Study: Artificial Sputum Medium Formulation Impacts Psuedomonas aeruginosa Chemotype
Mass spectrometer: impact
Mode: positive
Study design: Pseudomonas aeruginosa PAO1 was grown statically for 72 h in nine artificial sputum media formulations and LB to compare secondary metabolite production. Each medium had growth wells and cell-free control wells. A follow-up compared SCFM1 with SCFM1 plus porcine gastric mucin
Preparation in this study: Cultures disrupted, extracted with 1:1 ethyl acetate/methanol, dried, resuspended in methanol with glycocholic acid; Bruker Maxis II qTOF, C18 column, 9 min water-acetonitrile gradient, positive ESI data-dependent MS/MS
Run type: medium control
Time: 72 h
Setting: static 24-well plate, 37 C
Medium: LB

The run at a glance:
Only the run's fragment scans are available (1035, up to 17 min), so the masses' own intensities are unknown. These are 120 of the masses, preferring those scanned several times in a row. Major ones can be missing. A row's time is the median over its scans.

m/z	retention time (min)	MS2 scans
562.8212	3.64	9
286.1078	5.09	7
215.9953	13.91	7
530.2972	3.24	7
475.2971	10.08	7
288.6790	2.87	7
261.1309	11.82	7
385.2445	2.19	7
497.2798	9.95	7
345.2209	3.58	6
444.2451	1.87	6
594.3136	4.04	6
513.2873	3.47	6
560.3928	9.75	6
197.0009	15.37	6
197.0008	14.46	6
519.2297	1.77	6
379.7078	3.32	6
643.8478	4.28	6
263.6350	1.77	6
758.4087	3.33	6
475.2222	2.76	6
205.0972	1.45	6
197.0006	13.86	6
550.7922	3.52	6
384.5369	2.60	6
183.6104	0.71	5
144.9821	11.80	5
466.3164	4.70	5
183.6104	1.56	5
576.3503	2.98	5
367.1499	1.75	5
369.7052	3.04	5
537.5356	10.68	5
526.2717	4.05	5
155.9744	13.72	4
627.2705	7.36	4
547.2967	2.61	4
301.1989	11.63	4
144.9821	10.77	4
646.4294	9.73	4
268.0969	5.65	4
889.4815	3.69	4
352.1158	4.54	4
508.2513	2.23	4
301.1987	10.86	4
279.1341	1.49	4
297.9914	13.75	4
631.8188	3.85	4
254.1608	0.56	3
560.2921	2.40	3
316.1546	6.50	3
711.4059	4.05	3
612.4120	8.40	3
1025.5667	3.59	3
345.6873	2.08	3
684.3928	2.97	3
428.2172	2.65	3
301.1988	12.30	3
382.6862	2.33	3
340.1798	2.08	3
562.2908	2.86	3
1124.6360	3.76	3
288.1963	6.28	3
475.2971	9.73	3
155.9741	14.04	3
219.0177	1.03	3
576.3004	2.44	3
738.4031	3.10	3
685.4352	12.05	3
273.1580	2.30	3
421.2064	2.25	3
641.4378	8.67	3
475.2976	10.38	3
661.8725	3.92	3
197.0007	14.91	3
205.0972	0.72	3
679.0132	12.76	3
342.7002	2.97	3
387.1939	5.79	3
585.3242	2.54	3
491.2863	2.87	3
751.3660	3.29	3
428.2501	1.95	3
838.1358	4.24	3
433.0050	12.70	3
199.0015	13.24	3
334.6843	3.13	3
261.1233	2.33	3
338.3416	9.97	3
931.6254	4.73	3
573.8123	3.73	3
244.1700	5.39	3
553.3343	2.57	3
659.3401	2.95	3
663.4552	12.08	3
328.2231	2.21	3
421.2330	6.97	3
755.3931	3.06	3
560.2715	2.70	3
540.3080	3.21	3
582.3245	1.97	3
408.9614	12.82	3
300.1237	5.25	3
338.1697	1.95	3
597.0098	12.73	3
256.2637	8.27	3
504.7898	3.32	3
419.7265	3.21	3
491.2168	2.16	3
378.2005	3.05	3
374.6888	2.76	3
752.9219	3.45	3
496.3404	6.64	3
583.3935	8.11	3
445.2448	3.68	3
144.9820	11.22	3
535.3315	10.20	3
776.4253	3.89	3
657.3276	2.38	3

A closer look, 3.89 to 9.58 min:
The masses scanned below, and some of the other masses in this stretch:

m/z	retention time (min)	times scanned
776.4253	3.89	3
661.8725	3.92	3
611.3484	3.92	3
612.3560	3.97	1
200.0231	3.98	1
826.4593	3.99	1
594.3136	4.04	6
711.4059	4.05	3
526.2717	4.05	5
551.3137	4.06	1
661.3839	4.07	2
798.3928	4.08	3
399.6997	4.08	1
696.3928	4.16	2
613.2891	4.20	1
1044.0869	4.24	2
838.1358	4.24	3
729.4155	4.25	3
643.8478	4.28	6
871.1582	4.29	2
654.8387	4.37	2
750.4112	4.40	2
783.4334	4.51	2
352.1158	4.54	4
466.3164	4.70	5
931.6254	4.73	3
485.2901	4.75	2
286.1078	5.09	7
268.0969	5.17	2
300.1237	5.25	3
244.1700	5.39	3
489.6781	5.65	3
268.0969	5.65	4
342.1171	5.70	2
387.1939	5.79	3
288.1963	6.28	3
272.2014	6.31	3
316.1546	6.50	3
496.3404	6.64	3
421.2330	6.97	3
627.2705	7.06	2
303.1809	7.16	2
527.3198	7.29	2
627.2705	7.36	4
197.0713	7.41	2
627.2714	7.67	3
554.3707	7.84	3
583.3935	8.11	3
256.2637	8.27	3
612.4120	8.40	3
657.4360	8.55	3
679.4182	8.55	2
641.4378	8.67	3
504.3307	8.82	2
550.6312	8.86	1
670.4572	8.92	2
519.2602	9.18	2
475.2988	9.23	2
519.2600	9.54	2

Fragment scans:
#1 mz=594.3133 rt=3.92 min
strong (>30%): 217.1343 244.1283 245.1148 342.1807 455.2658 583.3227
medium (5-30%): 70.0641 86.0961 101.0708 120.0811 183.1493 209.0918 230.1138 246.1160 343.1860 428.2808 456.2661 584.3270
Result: By mass alone: 120.0811 C8H10N+, 101.0708 C4H9N2O+, 86.0961 C5H12N+.

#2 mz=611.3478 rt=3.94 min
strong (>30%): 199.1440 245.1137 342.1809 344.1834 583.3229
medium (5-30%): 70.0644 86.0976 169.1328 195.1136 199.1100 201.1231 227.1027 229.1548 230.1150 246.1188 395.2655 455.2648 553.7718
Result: By mass alone: 70.0644 C4H8N+.

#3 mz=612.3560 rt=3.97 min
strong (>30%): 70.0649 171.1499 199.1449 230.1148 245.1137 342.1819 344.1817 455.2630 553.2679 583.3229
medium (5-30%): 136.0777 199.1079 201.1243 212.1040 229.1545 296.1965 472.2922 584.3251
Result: By mass alone: 171.1499 C9H19N2O+, 70.0649 C4H8N+.

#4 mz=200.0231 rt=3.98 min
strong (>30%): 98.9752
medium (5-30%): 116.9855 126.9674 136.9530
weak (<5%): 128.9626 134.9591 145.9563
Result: Likely inorganic or metal-containing ion. (p = 0.80)

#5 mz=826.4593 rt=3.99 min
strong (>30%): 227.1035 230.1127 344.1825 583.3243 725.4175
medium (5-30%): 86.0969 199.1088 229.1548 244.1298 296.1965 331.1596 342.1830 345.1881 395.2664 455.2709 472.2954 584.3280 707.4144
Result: By mass alone: 86.0969 C5H12N+.

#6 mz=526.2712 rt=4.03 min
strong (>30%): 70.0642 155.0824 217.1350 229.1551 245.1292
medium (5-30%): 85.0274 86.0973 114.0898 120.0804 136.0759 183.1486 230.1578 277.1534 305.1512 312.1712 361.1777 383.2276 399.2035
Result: By mass alone: 136.0759 C8H10NO+, 120.0804 C8H10N+, 70.0642 C4H8N+.

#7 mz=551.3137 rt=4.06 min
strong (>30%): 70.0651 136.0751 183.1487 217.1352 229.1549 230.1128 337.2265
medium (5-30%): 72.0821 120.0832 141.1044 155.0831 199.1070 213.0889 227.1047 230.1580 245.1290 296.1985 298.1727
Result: By mass alone: 70.0651 C4H8N+.

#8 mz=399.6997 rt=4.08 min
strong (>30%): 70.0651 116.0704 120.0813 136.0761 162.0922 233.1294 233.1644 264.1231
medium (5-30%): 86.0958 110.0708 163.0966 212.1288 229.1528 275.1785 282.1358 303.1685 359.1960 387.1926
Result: By mass alone: 136.0761 C8H10NO+, 120.0813 C8H10N+, 116.0704 C5H10NO2+, 110.0708 C5H8N3+, 86.0958 C5H12N+, 70.0651 C4H8N+.

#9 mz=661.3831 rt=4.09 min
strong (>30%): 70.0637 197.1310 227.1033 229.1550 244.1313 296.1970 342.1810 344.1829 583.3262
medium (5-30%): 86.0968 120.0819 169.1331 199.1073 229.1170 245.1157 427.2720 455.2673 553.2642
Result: By mass alone: 86.0968 C5H12N+.

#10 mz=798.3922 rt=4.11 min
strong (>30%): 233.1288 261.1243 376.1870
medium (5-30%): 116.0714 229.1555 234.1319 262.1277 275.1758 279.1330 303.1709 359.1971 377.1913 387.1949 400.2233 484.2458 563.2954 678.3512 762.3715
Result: Ion C40H56N5O12+, likely [M+H]+ of C40H55N5O12; structure open. (p = 0.85).
Peak assignments: 762.3715 = C40H52N5O10+ (loss of 2 H2O) | 563.2954 = C29H43N2O9+ | 400.2233 = C22H30N3O4+ | 376.1870 = C19H26N3O5+ | 359.1971 = C20H27N2O4+ | 303.1709 = C17H23N2O3+ | 279.1330 = C14H19N2O4+ | 275.1758 = C16H23N2O2+ | 261.1243 = C14H17N2O3+ | 233.1288 = C13H17N2O2+ | 229.1555 = C11H21N2O3+ | 116.0714 = C5H10NO2+
Candidates for C40H55N5O12 [M+H]+, with the chance of each: CC(C)CC(NC(=O)C(Cc1ccccc1)NCC(=O)C(O)C(O)C(O)CO)C(=O)N1CCCC1C(=O)NC(Cc1ccc(O)cc1)C(=O)N1CCCC1C(=O)O (in silico) 0.11 | none of these 0.89

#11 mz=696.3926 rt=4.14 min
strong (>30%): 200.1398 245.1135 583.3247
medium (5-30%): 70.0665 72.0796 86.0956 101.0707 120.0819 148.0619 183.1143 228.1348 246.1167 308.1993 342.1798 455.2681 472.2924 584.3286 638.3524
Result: By mass alone: 101.0707 C4H9N2O+, 86.0956 C5H12N+.

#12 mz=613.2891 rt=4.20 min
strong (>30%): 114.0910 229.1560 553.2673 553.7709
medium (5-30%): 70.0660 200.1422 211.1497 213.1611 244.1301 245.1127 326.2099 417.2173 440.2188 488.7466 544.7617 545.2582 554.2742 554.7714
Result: Precursor loses C2H4O2 to 553.2673. By mass alone: 70.0660 C4H8N+.

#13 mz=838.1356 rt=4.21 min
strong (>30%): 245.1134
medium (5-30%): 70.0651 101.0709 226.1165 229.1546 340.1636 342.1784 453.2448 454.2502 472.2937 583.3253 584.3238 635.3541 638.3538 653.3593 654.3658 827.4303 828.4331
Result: By mass alone: 101.0709 C4H9N2O+, 70.0651 C4H8N+.

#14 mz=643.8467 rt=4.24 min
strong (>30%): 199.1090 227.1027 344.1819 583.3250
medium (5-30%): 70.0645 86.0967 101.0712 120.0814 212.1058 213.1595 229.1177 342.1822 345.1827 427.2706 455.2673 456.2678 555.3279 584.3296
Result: By mass alone: 120.0814 C8H10N+, 101.0712 C4H9N2O+, 86.0967 C5H12N+, 70.0645 C4H8N+.

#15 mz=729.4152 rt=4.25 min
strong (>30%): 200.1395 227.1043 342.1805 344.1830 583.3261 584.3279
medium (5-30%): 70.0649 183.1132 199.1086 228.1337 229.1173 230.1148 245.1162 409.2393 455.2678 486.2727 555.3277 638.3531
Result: Precursor loses C3H9NO2 to 638.3531. By mass alone: 70.0649 C4H8N+.

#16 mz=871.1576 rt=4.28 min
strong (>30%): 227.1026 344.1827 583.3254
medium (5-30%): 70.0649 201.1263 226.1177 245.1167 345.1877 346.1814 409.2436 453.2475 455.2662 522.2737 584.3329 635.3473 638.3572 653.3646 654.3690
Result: By mass alone: 70.0649 C4H8N+.

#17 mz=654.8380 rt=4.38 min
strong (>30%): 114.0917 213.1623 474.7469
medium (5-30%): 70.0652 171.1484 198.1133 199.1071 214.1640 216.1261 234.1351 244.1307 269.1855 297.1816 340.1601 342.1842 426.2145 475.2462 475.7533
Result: By mass alone: 114.0917 C6H12NO+, 70.0652 C4H8N+.

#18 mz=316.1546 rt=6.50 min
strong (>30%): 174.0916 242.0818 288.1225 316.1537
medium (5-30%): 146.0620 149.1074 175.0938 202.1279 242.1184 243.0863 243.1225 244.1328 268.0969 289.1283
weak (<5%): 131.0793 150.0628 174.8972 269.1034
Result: Ion C18H22NO4+, likely [M+H]+ of C18H21NO4; structure open. (p = 0.77).
Peak assignments: 316.1537 = C18H22NO4+ precursor | 288.1225 = C16H18NO4+ (loss of C2H4) | 268.0969 = C16H14NO3+ | 244.1328 = C15H18NO2+ (loss of C3H4O2) | 242.1184 = C15H16NO2+ (loss of C3H6O2) | 242.0818 = C14H12NO3+ (loss of C4H10O) | 174.0916 = C11H12NO+ (loss of C7H10O3)

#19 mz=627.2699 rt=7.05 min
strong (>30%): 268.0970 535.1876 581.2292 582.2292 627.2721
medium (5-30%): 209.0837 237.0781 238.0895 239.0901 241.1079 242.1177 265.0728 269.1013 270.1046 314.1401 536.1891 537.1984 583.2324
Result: Precursor loses C2H6O to 581.2292.

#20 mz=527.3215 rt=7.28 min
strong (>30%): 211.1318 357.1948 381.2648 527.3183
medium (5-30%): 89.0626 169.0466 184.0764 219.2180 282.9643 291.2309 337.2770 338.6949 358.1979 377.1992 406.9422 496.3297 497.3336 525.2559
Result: Composition C26H48NaO9+; not identified further. A better scan would help confirm this.

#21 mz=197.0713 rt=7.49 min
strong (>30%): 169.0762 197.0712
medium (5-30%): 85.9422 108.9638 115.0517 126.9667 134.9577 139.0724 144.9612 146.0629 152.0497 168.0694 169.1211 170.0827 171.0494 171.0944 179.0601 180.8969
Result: Ion C12H9N2O+, likely [M+H]+ of C12H8N2O; structure open.

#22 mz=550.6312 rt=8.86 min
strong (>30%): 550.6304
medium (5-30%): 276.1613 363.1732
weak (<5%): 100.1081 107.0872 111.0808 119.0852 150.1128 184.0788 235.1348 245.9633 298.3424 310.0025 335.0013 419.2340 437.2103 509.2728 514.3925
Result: Best ion formula, uncertain: C38H80N+. A better scan would help confirm this.

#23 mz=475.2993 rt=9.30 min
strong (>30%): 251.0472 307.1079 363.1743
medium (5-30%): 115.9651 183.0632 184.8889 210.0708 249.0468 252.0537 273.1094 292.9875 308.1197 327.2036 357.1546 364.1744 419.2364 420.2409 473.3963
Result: [M+H]+ of C28H43O4P; best candidate, uncertain: bis(2,4-ditert-butylphenyl) hydrogen phosphate, CC(C)(C)c1ccc(OP(=O)(O)Oc2ccc(C(C)(C)C)cc2C(C)(C)C)c(C(C)(C)C)c1. (p = 0.52). Likely class: Organic phosphoric acids and derivatives. A better scan would help confirm this.
Peak assignments: 419.2364 = C24H36O4P+ (loss of C4H8) | 307.1079 = C16H20O4P+ (loss of C12H24) | 252.0537 = C12H13O4P+• | 251.0472 = C12H12O4P+
Candidates for C28H43O4P [M+H]+, with the chance of each: bis(2,4-ditert-butylphenyl) hydrogen phosphate, CC(C)(C)c1ccc(OP(=O)(O)Oc2ccc(C(C)(C)C)cc2C(C)(C)C)c(C(C)(C)C)c1 0.52 | none of these 0.48

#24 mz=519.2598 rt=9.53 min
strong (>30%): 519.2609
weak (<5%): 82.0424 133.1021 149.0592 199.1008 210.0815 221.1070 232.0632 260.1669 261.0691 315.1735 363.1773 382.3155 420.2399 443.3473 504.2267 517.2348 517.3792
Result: Best ion formula, uncertain: C24H40N4NaO5S+. Another ion of the same compound would help confirm this. (p = 0.53).
Peak assignments: 519.2609 = C24H40N4NaO5S+ precursor | 260.1669 = C13H26NO2S+ | 232.0632 = C9H14NO4S+ | 210.0815 = C10H14N2OS+• | 199.1008 = C8H15N4S+ | 149.0592 = C9H9O2+

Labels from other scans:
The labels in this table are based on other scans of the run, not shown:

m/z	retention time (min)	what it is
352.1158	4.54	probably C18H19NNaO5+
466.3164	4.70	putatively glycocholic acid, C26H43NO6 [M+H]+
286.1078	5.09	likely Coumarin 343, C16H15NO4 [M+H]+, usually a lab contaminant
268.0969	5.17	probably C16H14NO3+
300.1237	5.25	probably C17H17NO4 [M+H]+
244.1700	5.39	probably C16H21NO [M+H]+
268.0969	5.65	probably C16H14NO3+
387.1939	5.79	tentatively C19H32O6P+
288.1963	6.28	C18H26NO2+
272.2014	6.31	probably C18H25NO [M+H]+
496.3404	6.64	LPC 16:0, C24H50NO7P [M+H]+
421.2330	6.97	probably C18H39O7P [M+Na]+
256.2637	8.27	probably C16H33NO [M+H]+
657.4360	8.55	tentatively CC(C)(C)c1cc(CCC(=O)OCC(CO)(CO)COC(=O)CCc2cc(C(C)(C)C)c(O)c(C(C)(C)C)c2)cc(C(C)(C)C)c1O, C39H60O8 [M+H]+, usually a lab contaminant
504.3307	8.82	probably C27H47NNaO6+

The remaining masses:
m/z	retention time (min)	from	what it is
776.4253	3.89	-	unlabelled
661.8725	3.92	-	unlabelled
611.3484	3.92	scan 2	unlabelled
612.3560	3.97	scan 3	unlabelled
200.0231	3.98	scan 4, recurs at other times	probably an inorganic or metal-containing ion (perhaps background, or a peak's tail)
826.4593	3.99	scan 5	unlabelled
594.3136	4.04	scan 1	unlabelled
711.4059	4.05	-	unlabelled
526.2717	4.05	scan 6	unlabelled
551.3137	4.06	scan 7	unlabelled
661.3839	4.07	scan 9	unlabelled
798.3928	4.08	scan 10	probably C40H55N5O12 [M+H]+
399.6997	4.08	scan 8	unlabelled
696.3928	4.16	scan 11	unlabelled
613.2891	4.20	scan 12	unlabelled
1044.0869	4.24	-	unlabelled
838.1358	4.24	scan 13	unlabelled
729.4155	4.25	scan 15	unlabelled
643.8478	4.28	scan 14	unlabelled
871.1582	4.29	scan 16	unlabelled
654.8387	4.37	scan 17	unlabelled
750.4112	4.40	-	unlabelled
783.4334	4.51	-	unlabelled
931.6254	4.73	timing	probably [2M+H]+ of the molecule that gives 466.3164 (putatively glycocholic acid)
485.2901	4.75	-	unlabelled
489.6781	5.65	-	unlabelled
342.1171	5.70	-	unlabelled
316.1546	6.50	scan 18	probably C18H21NO4 [M+H]+
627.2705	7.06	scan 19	unlabelled
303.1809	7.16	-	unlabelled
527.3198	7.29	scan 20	probably C26H48NaO9+
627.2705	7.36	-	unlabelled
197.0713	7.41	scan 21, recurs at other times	probably C12H8N2O [M+H]+ (perhaps background, or a peak's tail)
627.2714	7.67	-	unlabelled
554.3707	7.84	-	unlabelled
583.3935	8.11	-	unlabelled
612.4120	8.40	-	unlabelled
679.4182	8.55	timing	probably [M+Na]+ of the molecule that gives 657.4360 (C39H60O8), usually a lab contaminant
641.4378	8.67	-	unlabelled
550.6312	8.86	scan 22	tentatively C38H80N+
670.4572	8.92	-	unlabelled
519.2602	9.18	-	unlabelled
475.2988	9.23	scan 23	tentatively bis(2,4-ditert-butylphenyl) hydrogen phosphate, C28H43O4P [M+H]+, usually a lab contaminant
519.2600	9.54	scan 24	tentatively C24H40N4NaO5S+

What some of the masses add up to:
- At 4.70 min, 2 masses probably come from one molecule, putatively glycocholic acid (C26H43NO6): 466.3164 [M+H]+ and 931.6254 [2M+H]+.
- At 8.55 min, 2 masses probably come from one molecule, tentatively CC(C)(C)c1cc(CCC(=O)OCC(CO)(CO)COC(=O)CCc2cc(C(C)(C)C)c(O)c(C(C)(C)C)c2)cc(C(C)(C)C)c1O (C39H60O8), usually a lab contaminant: 657.4360 [M+H]+ and 679.4182 [M+Na]+.